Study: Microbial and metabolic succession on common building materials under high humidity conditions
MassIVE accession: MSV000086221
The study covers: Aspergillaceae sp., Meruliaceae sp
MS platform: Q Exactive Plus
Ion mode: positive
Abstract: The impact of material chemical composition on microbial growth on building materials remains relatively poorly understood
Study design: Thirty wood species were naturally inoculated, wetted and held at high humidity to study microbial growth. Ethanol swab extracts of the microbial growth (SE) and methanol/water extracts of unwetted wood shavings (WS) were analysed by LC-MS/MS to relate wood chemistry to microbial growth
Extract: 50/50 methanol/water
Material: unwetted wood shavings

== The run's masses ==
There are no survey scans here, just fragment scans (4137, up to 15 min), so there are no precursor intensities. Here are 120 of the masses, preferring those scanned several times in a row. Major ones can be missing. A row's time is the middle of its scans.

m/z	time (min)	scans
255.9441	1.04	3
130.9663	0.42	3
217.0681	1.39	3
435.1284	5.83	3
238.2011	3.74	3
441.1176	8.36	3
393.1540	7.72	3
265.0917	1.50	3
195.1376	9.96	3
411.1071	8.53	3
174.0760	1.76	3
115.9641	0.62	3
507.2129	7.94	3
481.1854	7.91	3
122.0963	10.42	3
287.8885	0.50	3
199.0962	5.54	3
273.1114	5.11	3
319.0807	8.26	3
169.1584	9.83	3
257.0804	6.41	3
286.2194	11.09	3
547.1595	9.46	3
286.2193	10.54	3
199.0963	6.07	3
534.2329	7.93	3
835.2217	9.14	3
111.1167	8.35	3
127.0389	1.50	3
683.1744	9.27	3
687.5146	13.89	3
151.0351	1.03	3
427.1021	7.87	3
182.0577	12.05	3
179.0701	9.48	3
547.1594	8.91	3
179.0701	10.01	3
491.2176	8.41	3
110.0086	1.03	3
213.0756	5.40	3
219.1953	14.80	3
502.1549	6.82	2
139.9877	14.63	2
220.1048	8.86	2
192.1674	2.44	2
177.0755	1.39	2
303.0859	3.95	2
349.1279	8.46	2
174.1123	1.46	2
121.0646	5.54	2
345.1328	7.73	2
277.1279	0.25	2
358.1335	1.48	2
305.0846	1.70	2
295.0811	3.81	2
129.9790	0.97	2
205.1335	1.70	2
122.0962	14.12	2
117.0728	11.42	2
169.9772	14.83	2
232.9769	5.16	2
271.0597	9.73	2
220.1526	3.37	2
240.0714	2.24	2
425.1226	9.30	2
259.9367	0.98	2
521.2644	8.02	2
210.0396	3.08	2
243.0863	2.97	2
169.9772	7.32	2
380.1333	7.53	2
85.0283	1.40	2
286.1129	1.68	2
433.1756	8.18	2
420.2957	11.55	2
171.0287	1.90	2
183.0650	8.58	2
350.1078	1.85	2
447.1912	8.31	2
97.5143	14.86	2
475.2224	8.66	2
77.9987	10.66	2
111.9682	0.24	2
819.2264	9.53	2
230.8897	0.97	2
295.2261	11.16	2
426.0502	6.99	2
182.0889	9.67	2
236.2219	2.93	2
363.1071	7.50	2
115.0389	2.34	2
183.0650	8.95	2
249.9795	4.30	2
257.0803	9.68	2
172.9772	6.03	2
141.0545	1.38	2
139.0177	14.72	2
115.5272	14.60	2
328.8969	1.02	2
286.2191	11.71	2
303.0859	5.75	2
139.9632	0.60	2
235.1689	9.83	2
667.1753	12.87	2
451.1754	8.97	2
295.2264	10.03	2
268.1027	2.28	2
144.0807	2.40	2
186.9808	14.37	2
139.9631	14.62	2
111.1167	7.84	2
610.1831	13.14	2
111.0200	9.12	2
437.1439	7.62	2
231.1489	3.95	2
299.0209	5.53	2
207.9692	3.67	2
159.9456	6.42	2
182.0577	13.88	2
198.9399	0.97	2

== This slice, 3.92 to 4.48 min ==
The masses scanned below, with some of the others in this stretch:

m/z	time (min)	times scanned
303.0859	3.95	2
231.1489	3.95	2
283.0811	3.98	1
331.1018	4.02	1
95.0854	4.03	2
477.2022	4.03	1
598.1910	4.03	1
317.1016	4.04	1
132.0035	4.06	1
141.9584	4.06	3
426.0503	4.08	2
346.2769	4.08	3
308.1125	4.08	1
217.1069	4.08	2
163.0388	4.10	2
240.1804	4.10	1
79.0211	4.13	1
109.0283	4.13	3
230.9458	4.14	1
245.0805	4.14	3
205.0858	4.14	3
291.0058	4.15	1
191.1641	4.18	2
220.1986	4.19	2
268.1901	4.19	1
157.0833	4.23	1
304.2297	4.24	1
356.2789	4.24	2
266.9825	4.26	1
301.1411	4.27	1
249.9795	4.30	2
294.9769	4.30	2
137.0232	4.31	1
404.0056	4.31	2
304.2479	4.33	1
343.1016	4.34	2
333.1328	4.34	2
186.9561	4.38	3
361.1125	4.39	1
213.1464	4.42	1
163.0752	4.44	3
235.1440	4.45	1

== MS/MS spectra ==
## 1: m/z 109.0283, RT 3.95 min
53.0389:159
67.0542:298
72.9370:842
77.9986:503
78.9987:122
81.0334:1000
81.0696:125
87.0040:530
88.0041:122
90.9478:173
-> Composition C6H5O2+; not identified further. Much of the strong signal is not assigned to this ion.

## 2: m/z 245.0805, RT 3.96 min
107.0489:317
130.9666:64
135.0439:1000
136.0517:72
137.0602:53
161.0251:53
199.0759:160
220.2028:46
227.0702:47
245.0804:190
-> Formula C14H12O4, ion [M+H]+. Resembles piceatannol (c1(O)ccc(C=Cc2cc(O)cc(O)c2)cc1O) but not peak for peak; possibly an isomer. (Phenylpropanoids and polyketides / Stilbenes).
Peak formulas, by exact mass:
245.0804 C14H13O4+ precursor
227.0702 C14H11O3+ (H2O lost)
199.0759 C13H11O2+ (CH2O2 lost)
137.0602 C8H9O2+ (C6H4O2 lost)
135.0439 C8H7O2+ (C6H6O2 lost)
107.0489 C7H7O+ (C7H6O3 lost)

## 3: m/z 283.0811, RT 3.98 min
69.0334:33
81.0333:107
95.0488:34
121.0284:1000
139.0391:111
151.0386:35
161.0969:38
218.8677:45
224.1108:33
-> Composition C13H15O7+; not identified further.
Peak formulas, by exact mass:
139.0391 C7H7O3+ (C6H8O4 lost)
121.0284 C7H5O2+ (C6H10O5 lost)
81.0333 C5H5O+

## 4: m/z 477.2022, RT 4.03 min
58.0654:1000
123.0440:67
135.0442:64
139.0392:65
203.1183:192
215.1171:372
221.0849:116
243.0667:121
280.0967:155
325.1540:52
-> Ion C27H29N2O6+, likely [M+H]+ of C27H28N2O6; structure open.
Peak formulas, by exact mass:
325.1540 C19H21N2O3+ (C8H8O3 lost)
280.0967 C17H14NO3+ (C10H15NO3 lost)
243.0667 C17H9NO+•
215.1171 C13H15N2O+
203.1183 C12H15N2O+
139.0392 C7H7O3+
135.0442 C8H7O2+
123.0440 C7H7O2+
58.0654 C3H8N+

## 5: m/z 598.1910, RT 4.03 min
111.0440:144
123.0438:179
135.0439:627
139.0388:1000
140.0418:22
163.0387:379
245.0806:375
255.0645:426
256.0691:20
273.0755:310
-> Ion C30H32NO12+, likely [M+NH4]+ of C30H28O12; structure open.
Peak formulas, by exact mass:
273.0755 C15H13O5+
255.0645 C15H11O4+
245.0806 C14H13O4+
163.0387 C9H7O3+
139.0388 C7H7O3+
135.0439 C8H7O2+
123.0438 C7H7O2+
111.0440 C6H7O2+

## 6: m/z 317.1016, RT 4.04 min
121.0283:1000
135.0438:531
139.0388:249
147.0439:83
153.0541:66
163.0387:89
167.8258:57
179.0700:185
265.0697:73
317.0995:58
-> Best ion formula, uncertain: C17H17O6+.
Peak formulas, by exact mass:
317.0995 C17H17O6+ precursor
265.0697 C13H13O6+ (C4H4 lost)
179.0700 C10H11O3+ (C7H6O3 lost)
163.0387 C9H7O3+ (C8H10O3 lost)
153.0541 C8H9O3+ (C9H8O3 lost)
147.0439 C9H7O2+ (C8H10O4 lost)
139.0388 C7H7O3+ (C10H10O3 lost)
135.0438 C8H7O2+ (C9H10O4 lost)
121.0283 C7H5O2+ (C10H12O4 lost)

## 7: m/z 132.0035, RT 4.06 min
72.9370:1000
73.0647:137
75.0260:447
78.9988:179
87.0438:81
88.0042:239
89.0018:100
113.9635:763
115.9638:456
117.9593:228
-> Formula: undetermined. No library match.

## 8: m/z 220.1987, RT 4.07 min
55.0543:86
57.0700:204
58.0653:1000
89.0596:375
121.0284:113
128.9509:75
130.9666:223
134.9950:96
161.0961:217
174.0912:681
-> Best ion formula, uncertain: C12H27O3+. The selected precursor is its M+1 isotope peak.

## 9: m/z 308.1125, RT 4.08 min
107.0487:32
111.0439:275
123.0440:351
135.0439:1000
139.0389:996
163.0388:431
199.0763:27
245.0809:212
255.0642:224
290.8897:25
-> Ion C15H18NO6+, likely [M+NH4]+ of C15H14O6; structure open.
Peak formulas, by exact mass:
255.0642 C15H11O4+ (2 H2O + NH3 lost)
245.0809 C14H13O4+ (CH5NO2 lost)
163.0388 C9H7O3+ (C6H11NO3 lost)
139.0389 C7H7O3+ (C8H11NO3 lost)
135.0439 C8H7O2+ (C7H11NO4 lost)
123.0440 C7H7O2+ (C8H11NO4 lost)
111.0439 C6H7O2+ (C9H11NO4 lost)
Chance of each structure for C15H14O6 [M+NH4]+:
O=C(O)C(Cc1ccc(O)c(O)c1)c1ccc(O)c(O)c1 (in silico) (0.12)
3,4,2',4',alpha-Pentahydroxydihydrochalcone, O=C(c1ccc(O)cc1O)C(O)Cc1ccc(O)c(O)c1 (0.03)
2-(3,4-dihydroxyphenyl)-3,4-dihydro-2H-chromene-3,4,8-triol, Oc1ccc(C2Oc3c(O)cccc3C(O)C2O)cc1O (0.03)
something else (0.82)

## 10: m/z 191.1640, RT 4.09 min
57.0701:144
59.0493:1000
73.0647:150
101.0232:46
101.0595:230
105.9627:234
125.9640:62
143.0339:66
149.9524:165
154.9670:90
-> Ion C10H23O3+, likely [M+H]+ of C10H22O3; structure open. Class: Organooxygen compounds.
Peak formulas, by exact mass:
101.0595 C5H9O2+
73.0647 C4H9O+ (C6H14O2 lost)
59.0493 C3H7O+ (C7H16O2 lost)
57.0701 C4H9+ (C6H14O3 lost)
Chance of each structure for C10H22O3 [M+H]+:
1-(1-butoxypropan-2-yloxy)propan-2-ol, CCCCOCC(C)OCC(C)O (0.18)
2-(2-butoxypropoxy)propan-1-ol, CCCCOC(C)COC(C)CO (0.05)
something else (0.77)

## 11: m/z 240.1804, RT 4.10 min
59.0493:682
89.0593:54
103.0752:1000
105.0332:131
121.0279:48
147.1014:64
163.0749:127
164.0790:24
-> Tetraglyme, COCCOCCOCCOCCOC; C10H22O5, [M+NH4]+. No standard was run.
Peak formulas, by exact mass:
147.1014 C7H15O3+ (*CCOCCOCCOC)
103.0752 C5H11O2+ (*CCOCCOC)
89.0593 C4H9O2+ (*COCCOC)
59.0493 C3H7O+
Chance of each structure for C10H22O5 [M+NH4]+:
Tetraglyme, COCCOCCOCCOCCOC (0.97)
something else (0.03)

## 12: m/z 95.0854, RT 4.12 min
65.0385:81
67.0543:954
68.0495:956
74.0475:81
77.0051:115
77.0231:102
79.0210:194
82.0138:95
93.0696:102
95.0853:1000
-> Composition C7H11+; not identified further. May be an in-source fragment.

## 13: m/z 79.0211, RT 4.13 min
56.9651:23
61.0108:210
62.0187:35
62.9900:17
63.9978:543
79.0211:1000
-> Dimethyl sulfoxide, C[S+](C)[O-]; C2H6OS, [M+H]+. No standard was run.
Peak formulas, by exact mass:
79.0211 C2H7OS+ precursor
61.0108 C2H5S+ (H2O lost)
Chance of each structure for C2H6OS [M+H]+:
Dimethyl sulfoxide, C[S+](C)[O-] (0.90)
something else (0.10)

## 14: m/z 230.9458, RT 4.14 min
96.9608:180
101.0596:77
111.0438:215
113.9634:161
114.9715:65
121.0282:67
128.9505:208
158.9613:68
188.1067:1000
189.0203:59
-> Likely inorganic or metal-containing ion. This scan alone may not settle the call.

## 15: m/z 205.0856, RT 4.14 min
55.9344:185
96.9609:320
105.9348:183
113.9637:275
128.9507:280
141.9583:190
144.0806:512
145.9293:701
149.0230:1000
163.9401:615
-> Best ion formula, uncertain: C12H13O3+. May be an in-source fragment. Much of the strong signal is not assigned to this ion.

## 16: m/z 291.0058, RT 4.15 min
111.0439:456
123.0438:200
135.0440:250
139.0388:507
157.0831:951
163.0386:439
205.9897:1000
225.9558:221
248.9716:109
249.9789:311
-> Formula: undetermined. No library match.

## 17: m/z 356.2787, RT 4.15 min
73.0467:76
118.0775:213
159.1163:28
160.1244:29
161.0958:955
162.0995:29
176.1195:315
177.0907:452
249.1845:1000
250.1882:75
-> Best ion formula, uncertain: C20H38NO4+.
Peak formulas, by exact mass:
177.0907 C11H13O2+
176.1195 C12H16O+•
161.0958 C11H13O+
118.0775 C9H10+•

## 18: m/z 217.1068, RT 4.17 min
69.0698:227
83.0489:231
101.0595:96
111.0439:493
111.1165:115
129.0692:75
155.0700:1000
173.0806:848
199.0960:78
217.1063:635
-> Tentatively Lactone G (AA-DEG), O=C1CCCCC(=O)OCCOCCO1 (C10H16O5, [M+H]+).
Peak formulas, by exact mass:
217.1063 C10H17O5+ precursor
199.0960 C10H15O4+ (H2O lost)
173.0806 C8H13O4+ (C2H4O lost)
155.0700 C8H11O3+ (C2H6O2 lost)
111.1165 C8H15+ (C2H2O5 lost)
111.0439 C6H7O2+ (C4H10O3 lost)
101.0595 C5H9O2+ (C5H8O3 lost)
83.0489 C5H7O+ (C5H10O4 lost)
69.0698 C5H9+ (C5H8O5 lost)
Chance of each structure for C10H16O5 [M+H]+:
Lactone G (AA-DEG), O=C1CCCCC(=O)OCCOCCO1 (0.60)
something else (0.40)

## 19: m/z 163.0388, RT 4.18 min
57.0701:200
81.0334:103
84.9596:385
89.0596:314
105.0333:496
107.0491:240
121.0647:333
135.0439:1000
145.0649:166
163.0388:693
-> Composition C9H7O3+; not identified further.
Peak formulas, by exact mass:
163.0388 C9H7O3+ precursor
135.0439 C8H7O2+ (CO lost)
107.0491 C7H7O+ (C2O2 lost)
105.0333 C7H5O+ (C2H2O2 lost)
81.0334 C5H5O+ (C4H2O2 lost)

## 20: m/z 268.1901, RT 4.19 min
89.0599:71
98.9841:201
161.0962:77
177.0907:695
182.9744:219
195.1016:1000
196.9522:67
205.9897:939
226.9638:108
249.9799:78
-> Ion C15H26NO3+, likely [M+NH4]+ of C15H22O3; structure open. Much of the strong signal is not assigned to this ion.

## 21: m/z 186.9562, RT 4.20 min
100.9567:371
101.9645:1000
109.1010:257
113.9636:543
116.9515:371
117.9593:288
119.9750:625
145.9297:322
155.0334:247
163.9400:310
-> Likely inorganic or metal-containing ion.

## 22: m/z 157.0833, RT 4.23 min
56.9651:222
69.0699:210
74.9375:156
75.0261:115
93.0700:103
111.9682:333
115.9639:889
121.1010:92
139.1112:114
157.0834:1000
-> Composition C6H14NaO3+; not identified further. Another ion of the same compound would help confirm this. Much of the strong signal is not assigned to this ion.

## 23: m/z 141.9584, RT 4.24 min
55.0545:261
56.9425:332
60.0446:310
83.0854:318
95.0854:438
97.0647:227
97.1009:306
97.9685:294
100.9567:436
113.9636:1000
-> Likely iron adduct ion: FeC3H4NO2+.

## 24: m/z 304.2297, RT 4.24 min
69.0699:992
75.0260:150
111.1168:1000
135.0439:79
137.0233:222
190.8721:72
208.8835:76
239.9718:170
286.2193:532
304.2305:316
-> Precursor loses H2O to 286.2193. Small ions: 111.1168 C8H15+, 69.0699 C5H9+. Ranked ion formulas (unconfirmed): C16H34NO2S+, score 0.31. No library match.

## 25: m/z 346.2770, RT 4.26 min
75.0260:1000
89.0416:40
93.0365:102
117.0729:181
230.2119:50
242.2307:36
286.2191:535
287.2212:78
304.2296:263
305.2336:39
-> Precursor loses C3H6 to 304.2296. Ranked ion formulas (unconfirmed): C19H40NO2S+, score 0.83. The first would be C19H39NO2S as [M+H]+. Assuming C19H40NO2S+: fragments: 304.2296 C16H34NO2S+, 286.2191 C16H32NOS+, 230.2119 C13H28NO2+, 117.0729 C6H13S+, 93.0365 C3H9OS+, 89.0416 C4H9S+, 75.0260 C3H7S+. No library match.

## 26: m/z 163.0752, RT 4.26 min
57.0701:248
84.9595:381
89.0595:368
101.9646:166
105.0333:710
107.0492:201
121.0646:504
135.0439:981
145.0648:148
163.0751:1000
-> Ion C10H11O2+, likely [M+H]+ of C10H10O2; structure open.
Peak formulas, by exact mass:
163.0751 C10H11O2+ precursor
145.0648 C10H9O+ (H2O lost)
135.0439 C8H7O2+ (C2H4 lost)
121.0646 C8H9O+ (C2H2O lost)
107.0492 C7H7O+ (C3H4O lost)
105.0333 C7H5O+ (C3H6O lost)

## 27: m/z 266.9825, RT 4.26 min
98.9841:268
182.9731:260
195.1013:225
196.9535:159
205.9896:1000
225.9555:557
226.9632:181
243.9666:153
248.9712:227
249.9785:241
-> Likely inorganic or metal-containing ion.

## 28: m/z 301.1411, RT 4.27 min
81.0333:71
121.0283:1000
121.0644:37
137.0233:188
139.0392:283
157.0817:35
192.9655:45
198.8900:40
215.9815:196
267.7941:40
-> Best ion formula, uncertain: C16H22NaO4+. Another ion of the same compound would help confirm this.
Peak formulas, by exact mass:
139.0392 C7H7O3+ (C9H15NaO lost)
137.0233 C7H5O3+ (C9H17NaO lost)
121.0283 C7H5O2+ (C9H17NaO2 lost)
81.0333 C5H5O+

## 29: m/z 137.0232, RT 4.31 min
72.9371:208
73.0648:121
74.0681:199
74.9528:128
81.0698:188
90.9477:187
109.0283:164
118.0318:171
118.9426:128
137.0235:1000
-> Best ion formula, uncertain: C7H5O3+.

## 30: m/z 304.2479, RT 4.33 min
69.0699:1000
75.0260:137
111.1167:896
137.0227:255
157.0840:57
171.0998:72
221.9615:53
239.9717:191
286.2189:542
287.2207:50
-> Ion C16H34NO4+, likely [M+NH4]+ of C16H30O4; structure open.
Peak formulas, by exact mass:
111.1167 C8H15+ (C8H19NO4 lost)
69.0699 C5H9+
Chance of each structure for C16H30O4 [M+NH4]+:
2,2,4-Trimethyl-1,3-pentadienol diisobutyrate, CC(C)C(=O)OCC(C)(C)C(OC(=O)C(C)C)C(C)C (0.32)
(3-butanoyloxy-2,2,4-trimethylpentyl) butanoate, CCCC(=O)OCC(C)(C)C(OC(=O)CCC)C(C)C (0.05)
2,4,4-trimethylpentane-1,3-diyl bis(2-methylpropanoate), CC(C)C(=O)OCC(C)C(OC(=O)C(C)C)C(C)(C)C (0.04)
something else (0.59)

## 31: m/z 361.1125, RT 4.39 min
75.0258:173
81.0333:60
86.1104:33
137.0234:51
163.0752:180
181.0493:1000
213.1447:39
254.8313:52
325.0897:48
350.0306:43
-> Precursor loses C6H12O6 to 181.0493. Small ions: 81.0333 C5H5O+. Formula: undetermined. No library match.

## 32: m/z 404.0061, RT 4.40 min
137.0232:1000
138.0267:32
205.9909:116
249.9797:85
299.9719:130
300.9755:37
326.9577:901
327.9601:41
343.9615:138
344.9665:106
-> Likely inorganic or metal-containing ion.

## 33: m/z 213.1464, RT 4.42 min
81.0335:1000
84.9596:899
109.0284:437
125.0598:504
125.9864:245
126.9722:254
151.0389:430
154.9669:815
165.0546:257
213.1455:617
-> Best ion formula, uncertain: C10H22NaO3+. Another ion of the same compound would help confirm this. Much of the strong signal is not assigned to this ion.

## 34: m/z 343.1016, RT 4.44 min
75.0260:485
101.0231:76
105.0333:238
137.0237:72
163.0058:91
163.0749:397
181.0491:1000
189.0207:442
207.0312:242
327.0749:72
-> Best ion formula, uncertain: C15H19O9+. The call may need more than this one scan.
Peak formulas, by exact mass:
181.0491 C9H9O4+ (C6H10O5 lost)
163.0749 C10H11O2+ (C5H8O7 lost)
137.0237 C7H5O3+
105.0333 C7H5O+
101.0231 C4H5O3+
Chance of each structure:
COc1cc(C(=O)OCC2OC(O)C(O)C(O)C2O)cc(OC)c1O as [M+H-H2O]+ (0.30)
COc1cc2cc(OC)c1OC1OC(COC2=O)C(O)C(O)C1O as [M+H]+ (0.03)
COc1cc(C(=O)OC2C(O)OC(CO)C(O)C2O)cc(OC)c1O as [M+H-H2O]+ (0.03)
something else (0.64)

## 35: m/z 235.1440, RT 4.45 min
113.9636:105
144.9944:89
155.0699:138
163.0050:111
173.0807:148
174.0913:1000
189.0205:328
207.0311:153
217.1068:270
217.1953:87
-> Best ion formula, uncertain: C13H19N2O2+. Much of the strong signal is not assigned to this ion.

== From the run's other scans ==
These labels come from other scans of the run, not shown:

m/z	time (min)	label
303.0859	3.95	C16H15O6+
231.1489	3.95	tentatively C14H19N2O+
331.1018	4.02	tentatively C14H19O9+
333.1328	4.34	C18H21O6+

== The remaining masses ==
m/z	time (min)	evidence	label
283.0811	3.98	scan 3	C13H15O7+
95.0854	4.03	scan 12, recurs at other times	probably C7H11+ (perhaps background, or a peak's tail)
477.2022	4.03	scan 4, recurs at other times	probably C27H28N2O6 [M+H]+ (perhaps background, or a peak's tail)
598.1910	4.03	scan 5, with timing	probably [2M+NH4]+ of the molecule that gives 308.1125 (C15H14O6)
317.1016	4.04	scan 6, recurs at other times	tentatively C17H17O6+ (perhaps background, or a peak's tail)
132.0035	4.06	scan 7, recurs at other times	not assigned (perhaps background, or a peak's tail)
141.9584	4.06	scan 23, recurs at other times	probably an iron adduct ion (perhaps background, or a peak's tail)
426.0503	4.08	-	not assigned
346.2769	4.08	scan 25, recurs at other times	not assigned (perhaps background, or a peak's tail)
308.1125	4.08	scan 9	probably C15H14O6 [M+NH4]+
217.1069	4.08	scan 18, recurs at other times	tentatively Lactone G (AA-DEG), C10H16O5 [M+H]+, usually a lab contaminant (perhaps background, or a peak's tail)
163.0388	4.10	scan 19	C9H7O3+
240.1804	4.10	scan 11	Tetraglyme, C10H22O5 [M+NH4]+, usually a lab contaminant
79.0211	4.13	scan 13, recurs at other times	Dimethyl sulfoxide, C2H6OS [M+H]+, usually a lab contaminant (perhaps background, or a peak's tail)
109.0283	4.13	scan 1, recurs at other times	probably C6H5O2+ (the spectrum may be mixed) (perhaps background, or a peak's tail)
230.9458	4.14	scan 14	probably an inorganic or metal-containing ion
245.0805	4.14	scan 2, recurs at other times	tentatively piceatannol or an isomer, C14H12O4 [M+H]+ (perhaps background, or a peak's tail)
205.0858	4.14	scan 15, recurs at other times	tentatively C12H13O3+ (the spectrum may be mixed) (perhaps background, or a peak's tail)
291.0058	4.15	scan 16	not assigned
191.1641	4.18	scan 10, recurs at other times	probably C10H22O3 [M+H]+ (perhaps background, or a peak's tail)
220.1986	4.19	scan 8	perhaps an isotope peak of C12H27O3+
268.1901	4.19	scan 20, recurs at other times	probably C15H22O3 [M+NH4]+ (the spectrum may be mixed) (perhaps background, or a peak's tail)
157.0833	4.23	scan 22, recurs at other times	probably C6H14NaO3+ (the spectrum may be mixed) (perhaps background, or a peak's tail)
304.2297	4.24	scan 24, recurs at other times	not assigned (perhaps background, or a peak's tail)
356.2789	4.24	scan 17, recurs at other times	tentatively C20H38NO4+ (perhaps background, or a peak's tail)
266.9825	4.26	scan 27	probably an inorganic or metal-containing ion
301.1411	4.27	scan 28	tentatively C16H22NaO4+
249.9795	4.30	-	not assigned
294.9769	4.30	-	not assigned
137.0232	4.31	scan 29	tentatively C7H5O3+
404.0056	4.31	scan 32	probably an inorganic or metal-containing ion
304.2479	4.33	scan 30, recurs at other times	probably C16H30O4 [M+NH4]+ (perhaps background, or a peak's tail)
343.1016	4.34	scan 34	tentatively C15H19O9+
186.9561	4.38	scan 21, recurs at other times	probably an inorganic or metal-containing ion (perhaps background, or a peak's tail)
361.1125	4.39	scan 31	not assigned
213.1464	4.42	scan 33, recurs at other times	tentatively C10H22NaO3+ (the spectrum may be mixed) (perhaps background, or a peak's tail)
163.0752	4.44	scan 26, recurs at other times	probably C10H10O2 [M+H]+ (perhaps background, or a peak's tail)
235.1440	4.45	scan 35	tentatively C13H19N2O2+ (the spectrum may be mixed)

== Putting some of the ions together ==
- At 4.08 min, 2 masses probably come from one molecule, C15H14O6: 308.1125 [M+NH4]+ and 598.1910 [2M+NH4]+.